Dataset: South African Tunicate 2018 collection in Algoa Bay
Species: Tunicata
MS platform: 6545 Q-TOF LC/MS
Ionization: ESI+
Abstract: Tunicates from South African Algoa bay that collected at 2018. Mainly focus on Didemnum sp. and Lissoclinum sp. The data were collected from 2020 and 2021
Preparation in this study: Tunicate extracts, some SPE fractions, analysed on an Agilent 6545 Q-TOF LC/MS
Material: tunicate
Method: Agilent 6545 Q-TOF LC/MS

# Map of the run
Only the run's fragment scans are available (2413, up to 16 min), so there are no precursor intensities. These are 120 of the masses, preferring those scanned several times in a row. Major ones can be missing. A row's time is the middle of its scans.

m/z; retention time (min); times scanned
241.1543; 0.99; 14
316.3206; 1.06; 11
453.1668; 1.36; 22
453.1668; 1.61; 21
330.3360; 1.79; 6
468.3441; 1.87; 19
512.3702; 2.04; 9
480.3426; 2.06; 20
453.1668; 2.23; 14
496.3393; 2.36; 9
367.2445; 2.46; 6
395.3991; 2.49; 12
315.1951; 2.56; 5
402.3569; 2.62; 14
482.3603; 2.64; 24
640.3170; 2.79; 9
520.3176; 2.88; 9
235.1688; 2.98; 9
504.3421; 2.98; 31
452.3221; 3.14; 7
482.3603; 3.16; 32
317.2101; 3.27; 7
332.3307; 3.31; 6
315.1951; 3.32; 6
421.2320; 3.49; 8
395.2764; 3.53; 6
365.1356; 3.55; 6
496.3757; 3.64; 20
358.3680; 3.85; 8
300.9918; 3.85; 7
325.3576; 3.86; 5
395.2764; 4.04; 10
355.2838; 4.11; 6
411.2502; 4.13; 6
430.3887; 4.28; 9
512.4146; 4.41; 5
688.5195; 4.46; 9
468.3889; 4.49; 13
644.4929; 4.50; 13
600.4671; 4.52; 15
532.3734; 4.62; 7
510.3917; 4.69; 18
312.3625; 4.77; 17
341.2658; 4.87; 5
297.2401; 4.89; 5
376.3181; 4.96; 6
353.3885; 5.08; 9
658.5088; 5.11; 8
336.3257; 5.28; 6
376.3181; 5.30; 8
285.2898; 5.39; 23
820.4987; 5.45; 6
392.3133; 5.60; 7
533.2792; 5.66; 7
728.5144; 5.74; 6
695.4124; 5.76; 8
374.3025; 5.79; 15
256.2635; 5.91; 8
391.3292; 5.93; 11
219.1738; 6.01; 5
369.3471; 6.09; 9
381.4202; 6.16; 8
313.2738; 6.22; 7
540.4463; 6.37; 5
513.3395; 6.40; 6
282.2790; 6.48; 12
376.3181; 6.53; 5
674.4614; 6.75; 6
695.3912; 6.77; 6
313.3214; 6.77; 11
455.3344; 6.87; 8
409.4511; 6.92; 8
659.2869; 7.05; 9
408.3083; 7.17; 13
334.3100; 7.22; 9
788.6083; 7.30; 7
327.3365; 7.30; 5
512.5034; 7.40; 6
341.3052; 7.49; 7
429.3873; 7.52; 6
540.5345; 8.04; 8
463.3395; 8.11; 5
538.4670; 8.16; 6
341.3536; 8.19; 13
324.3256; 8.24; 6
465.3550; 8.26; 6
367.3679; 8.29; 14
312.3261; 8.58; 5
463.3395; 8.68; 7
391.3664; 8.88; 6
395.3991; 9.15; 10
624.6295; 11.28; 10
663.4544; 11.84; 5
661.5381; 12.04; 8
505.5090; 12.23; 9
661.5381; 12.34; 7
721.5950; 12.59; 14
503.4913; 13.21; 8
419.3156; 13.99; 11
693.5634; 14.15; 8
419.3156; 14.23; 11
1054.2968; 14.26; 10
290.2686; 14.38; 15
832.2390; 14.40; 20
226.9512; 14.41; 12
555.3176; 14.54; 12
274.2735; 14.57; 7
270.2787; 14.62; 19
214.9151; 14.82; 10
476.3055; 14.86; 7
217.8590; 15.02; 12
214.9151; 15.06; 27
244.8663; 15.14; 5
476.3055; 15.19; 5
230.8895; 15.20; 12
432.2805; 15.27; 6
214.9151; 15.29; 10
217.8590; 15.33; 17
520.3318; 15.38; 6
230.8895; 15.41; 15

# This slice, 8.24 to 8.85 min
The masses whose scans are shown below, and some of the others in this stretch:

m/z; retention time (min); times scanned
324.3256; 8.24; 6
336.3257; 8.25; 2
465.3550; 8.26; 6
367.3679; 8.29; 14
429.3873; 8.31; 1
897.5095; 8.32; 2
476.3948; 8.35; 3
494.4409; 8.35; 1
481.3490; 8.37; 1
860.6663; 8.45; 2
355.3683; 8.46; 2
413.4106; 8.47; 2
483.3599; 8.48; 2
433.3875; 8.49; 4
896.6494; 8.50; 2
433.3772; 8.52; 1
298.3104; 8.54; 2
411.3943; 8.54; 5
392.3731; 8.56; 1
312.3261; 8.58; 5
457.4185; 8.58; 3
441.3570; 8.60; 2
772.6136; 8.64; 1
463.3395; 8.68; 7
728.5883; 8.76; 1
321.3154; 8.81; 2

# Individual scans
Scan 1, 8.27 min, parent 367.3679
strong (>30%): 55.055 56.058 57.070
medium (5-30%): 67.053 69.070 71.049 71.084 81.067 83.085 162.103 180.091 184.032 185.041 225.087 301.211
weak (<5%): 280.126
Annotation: C23H47N2O+; most likely C23H46N2O as [M+H]+. No structure assigned. This scan alone may not settle the call.

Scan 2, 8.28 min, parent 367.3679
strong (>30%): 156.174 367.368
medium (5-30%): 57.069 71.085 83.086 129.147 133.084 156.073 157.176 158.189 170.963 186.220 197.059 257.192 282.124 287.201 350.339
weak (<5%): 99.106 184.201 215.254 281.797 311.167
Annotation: Tentative composition C23H47N2O+.

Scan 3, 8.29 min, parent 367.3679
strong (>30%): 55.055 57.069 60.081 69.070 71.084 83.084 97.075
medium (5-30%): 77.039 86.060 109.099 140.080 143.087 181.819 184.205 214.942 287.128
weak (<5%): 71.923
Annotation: C23H47N2O+; most likely C23H46N2O as [M+H]+. No structure assigned. This scan alone may not settle the call.

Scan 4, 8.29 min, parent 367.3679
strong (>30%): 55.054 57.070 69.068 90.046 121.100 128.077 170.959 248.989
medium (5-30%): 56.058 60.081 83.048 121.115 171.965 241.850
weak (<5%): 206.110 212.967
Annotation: Tentative composition C23H47N2O+.

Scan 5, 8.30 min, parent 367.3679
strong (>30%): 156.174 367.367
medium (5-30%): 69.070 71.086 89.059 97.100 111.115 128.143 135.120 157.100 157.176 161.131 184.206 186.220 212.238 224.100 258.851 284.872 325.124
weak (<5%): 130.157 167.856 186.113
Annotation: Tentative composition C23H47N2O+.

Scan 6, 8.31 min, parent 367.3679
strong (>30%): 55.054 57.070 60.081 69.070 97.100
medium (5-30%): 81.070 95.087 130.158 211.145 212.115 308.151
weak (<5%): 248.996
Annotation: Tentative composition C23H47N2O+.

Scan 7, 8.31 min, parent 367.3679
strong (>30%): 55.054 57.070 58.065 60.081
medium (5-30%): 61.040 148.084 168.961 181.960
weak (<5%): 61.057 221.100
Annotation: Ion formula C23H47N2O+; adduct and structure open.
Chance of each structure:
N-[3-(dimethylamino)propyl]octadec-9-enamide, CCCCCCCCC=CCCCCCCCC(=O)NCCCN(C)C as [M+H]+ (20%)
trimethyl-[2-[[(Z)-octadec-9-enoyl]amino]ethyl]azanium, CCCCCCCCC=CCCCCCCCC(=O)NCC[N+](C)(C)C as [M]+ (12%)
not listed (68%)

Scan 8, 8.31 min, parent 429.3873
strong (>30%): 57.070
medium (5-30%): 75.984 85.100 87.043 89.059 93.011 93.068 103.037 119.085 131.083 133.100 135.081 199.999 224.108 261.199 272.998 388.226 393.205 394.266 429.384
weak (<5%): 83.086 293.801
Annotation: Low-mass fragments fit 135.081 C9H11O+, 119.085 C9H11+, 89.059 C4H9O2+, 87.043 C4H7O2+, 57.070 C4H9+. Candidate ion formulas, none certain: C25H53N2OS+ 0.30.

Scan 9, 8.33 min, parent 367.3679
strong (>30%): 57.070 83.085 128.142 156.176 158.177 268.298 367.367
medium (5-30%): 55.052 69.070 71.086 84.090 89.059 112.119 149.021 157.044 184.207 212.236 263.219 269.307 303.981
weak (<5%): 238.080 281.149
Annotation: Tentative composition C23H47N2O+. This scan alone may not settle the call.
Chance of each structure:
N-[3-(dimethylamino)propyl]octadec-9-enamide, CCCCCCCCC=CCCCCCCCC(=O)NCCCN(C)C as [M+H]+ (16%)
trimethyl-[2-[[(Z)-octadec-9-enoyl]amino]ethyl]azanium, CCCCCCCCC=CCCCCCCCC(=O)NCC[N+](C)(C)C as [M]+ (10%)
not listed (74%)

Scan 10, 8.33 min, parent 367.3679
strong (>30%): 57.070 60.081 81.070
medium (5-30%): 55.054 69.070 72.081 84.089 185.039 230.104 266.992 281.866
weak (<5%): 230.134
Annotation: Ion formula C23H47N2O+; adduct and structure open.

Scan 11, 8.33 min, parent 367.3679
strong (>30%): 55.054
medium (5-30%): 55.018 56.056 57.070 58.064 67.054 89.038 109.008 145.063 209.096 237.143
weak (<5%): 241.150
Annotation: Ion formula C23H47N2O+; adduct and structure open. This scan alone may not settle the call.

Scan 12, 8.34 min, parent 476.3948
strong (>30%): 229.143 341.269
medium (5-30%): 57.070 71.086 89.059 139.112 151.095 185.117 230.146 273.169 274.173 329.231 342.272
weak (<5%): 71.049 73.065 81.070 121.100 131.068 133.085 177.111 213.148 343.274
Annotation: C26H54NO6+; most likely C26H50O6 as [M+NH4]+. No structure assigned.

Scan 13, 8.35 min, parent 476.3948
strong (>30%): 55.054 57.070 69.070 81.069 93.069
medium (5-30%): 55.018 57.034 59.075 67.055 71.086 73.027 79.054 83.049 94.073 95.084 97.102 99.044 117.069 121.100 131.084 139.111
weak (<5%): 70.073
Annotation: [M+NH4]+ of C26H50O6; a weak lead is 2-[2-(2-octanoyloxyethoxy)ethoxy]ethyl dodecanoate, CCCCCCCCCCCC(=O)OCCOCCOCCOC(=O)CCCCCCC or something close to it.

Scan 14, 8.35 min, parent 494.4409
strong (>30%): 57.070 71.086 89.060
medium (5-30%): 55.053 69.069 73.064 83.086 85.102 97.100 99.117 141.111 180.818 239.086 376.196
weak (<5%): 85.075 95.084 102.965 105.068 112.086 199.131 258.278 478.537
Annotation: [M+NH4]+ of C27H56O6; a weak lead is CCCCCCCCCCCCCCCCCOCCOCCOCCOCCOCCO or something close to it.
Chance of each structure for C27H56O6 [M+NH4]+:
CCCCCCCCCCCCCCCCCOCCOCCOCCOCCOCCO (8%)
CCCCCCCCCCCCCCOCC(C)OCC(C)OCC(C)OCCOCCO (3%)
not listed (89%)

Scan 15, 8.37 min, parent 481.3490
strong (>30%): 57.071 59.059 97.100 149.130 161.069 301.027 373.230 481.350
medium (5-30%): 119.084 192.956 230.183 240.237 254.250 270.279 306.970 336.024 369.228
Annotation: Elutes with scan 13, and the two masses fit one molecule, C26H50O6, as [M+NH4]+ there and [M+Na]+ here. The ion is then C26H50NaO6+.

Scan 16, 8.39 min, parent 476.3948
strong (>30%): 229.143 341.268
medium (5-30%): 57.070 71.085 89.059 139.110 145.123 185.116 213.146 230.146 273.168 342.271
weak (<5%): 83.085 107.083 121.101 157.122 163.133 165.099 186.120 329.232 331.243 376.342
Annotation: C26H54NO6+; most likely C26H50O6 as [M+NH4]+. No structure assigned.

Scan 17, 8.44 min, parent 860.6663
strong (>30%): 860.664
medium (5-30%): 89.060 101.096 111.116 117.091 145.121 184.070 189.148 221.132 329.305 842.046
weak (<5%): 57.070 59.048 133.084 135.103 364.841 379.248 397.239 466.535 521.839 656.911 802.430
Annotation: Low-mass fragments fit 117.091 C6H13O2+, 89.060 C4H9O2+, 59.048 C3H7O+, 57.070 C4H9+. Often a marker: 89.060 (polyethylene glycol unit); isomers are possible.

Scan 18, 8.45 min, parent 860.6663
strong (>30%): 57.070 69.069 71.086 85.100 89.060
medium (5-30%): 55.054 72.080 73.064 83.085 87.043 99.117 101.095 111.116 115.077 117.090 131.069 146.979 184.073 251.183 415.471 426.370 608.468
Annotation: C44H94NO14+; most likely C44H90O14 as [M+NH4]+. No structure assigned.

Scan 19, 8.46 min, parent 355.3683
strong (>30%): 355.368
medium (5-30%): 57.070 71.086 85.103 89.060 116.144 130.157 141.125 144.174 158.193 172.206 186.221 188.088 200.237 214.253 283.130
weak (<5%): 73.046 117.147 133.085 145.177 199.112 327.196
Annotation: Tentative composition C22H47N2O+.

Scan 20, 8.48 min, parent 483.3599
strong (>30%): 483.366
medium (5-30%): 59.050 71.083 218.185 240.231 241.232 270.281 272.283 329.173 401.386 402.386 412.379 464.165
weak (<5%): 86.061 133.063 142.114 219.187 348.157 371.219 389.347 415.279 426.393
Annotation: Low-mass fragments fit 86.061 C4H8NO+, 59.050 C3H7O+.

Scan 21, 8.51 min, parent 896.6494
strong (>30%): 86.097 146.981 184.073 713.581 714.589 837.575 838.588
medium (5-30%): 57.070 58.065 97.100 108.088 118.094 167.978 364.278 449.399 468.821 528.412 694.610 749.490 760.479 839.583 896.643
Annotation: Mass differences fit C3H9N to 837.575. Tentative composition C52H92NNaO7P+.

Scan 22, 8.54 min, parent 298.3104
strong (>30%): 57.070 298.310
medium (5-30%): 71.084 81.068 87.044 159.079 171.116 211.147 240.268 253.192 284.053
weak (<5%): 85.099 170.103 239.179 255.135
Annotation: Ion formula C19H40NO+; adduct and structure open.

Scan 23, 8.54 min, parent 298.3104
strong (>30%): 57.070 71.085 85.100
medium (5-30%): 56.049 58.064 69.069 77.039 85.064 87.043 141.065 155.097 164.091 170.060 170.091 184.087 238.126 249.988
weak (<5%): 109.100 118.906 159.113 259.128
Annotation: C19H40NO+; most likely C19H39NO as [M+H]+. No structure assigned.

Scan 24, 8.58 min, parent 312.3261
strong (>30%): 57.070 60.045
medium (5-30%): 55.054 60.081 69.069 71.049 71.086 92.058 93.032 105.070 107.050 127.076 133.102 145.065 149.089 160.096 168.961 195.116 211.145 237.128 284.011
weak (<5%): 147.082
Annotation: Ion formula C20H42NO+; adduct and structure open.

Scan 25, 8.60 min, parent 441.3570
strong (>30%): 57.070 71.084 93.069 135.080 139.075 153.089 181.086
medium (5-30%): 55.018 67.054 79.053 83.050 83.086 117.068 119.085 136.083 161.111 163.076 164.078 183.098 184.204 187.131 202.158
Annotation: C26H49O5+; most likely C26H48O5 as [M+H]+. No structure assigned.

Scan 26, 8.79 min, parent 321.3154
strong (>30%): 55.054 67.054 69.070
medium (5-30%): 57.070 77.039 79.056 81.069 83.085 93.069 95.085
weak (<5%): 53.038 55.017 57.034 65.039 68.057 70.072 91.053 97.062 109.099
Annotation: Ion formula C22H41O+; adduct and structure open.

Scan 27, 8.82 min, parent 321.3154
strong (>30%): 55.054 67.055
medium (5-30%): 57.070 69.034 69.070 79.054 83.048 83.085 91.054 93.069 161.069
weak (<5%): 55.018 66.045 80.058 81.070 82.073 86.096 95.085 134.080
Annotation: Ion formula C22H41O+; adduct and structure open.

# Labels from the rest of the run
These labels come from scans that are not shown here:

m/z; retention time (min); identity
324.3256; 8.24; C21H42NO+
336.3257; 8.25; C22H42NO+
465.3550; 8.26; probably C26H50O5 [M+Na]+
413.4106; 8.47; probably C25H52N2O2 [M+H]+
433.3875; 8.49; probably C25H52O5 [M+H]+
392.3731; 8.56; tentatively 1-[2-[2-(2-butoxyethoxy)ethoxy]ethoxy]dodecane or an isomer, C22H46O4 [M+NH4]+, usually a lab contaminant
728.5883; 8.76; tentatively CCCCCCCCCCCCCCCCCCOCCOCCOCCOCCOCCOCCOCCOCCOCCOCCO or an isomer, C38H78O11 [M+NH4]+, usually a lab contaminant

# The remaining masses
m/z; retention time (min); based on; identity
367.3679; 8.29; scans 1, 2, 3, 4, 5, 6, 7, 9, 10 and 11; probably C23H46N2O [M+H]+
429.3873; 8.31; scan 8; unassigned
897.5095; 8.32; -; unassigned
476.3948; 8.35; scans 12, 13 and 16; tentatively 2-[2-(2-octanoyloxyethoxy)ethoxy]ethyl dodecanoate or an isomer, C26H50O6 [M+NH4]+, usually a lab contaminant
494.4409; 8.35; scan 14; tentatively CCCCCCCCCCCCCCCCCOCCOCCOCCOCCOCCO or an isomer, C27H56O6 [M+NH4]+, usually a lab contaminant
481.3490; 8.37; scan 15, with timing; probably [M+Na]+ of the molecule that gives 476.3948 (C26H50O6), usually a lab contaminant
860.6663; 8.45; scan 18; probably C44H90O14 [M+NH4]+
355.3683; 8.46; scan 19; tentatively C22H47N2O+
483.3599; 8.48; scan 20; unassigned
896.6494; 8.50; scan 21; tentatively C52H92NNaO7P+
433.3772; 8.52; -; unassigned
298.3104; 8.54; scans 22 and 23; probably C19H39NO [M+H]+
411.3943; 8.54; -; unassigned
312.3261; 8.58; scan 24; C20H42NO+
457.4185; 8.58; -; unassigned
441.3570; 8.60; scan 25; probably C26H48O5 [M+H]+
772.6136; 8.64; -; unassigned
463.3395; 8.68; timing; probably [M+Na]+ of the molecule that gives 441.3570 (C26H48O5)
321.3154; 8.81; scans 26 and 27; C22H41O+

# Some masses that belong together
- At 8.35 min, 2 masses probably come from one molecule, tentatively 2-[2-(2-octanoyloxyethoxy)ethoxy]ethyl dodecanoate or an isomer (C26H50O6), usually a lab contaminant: 476.3948 [M+NH4]+ and 481.3490 [M+Na]+.
- At 8.60 min, 2 masses probably come from one molecule, C26H48O5: 441.3570 [M+H]+ and 463.3395 [M+Na]+.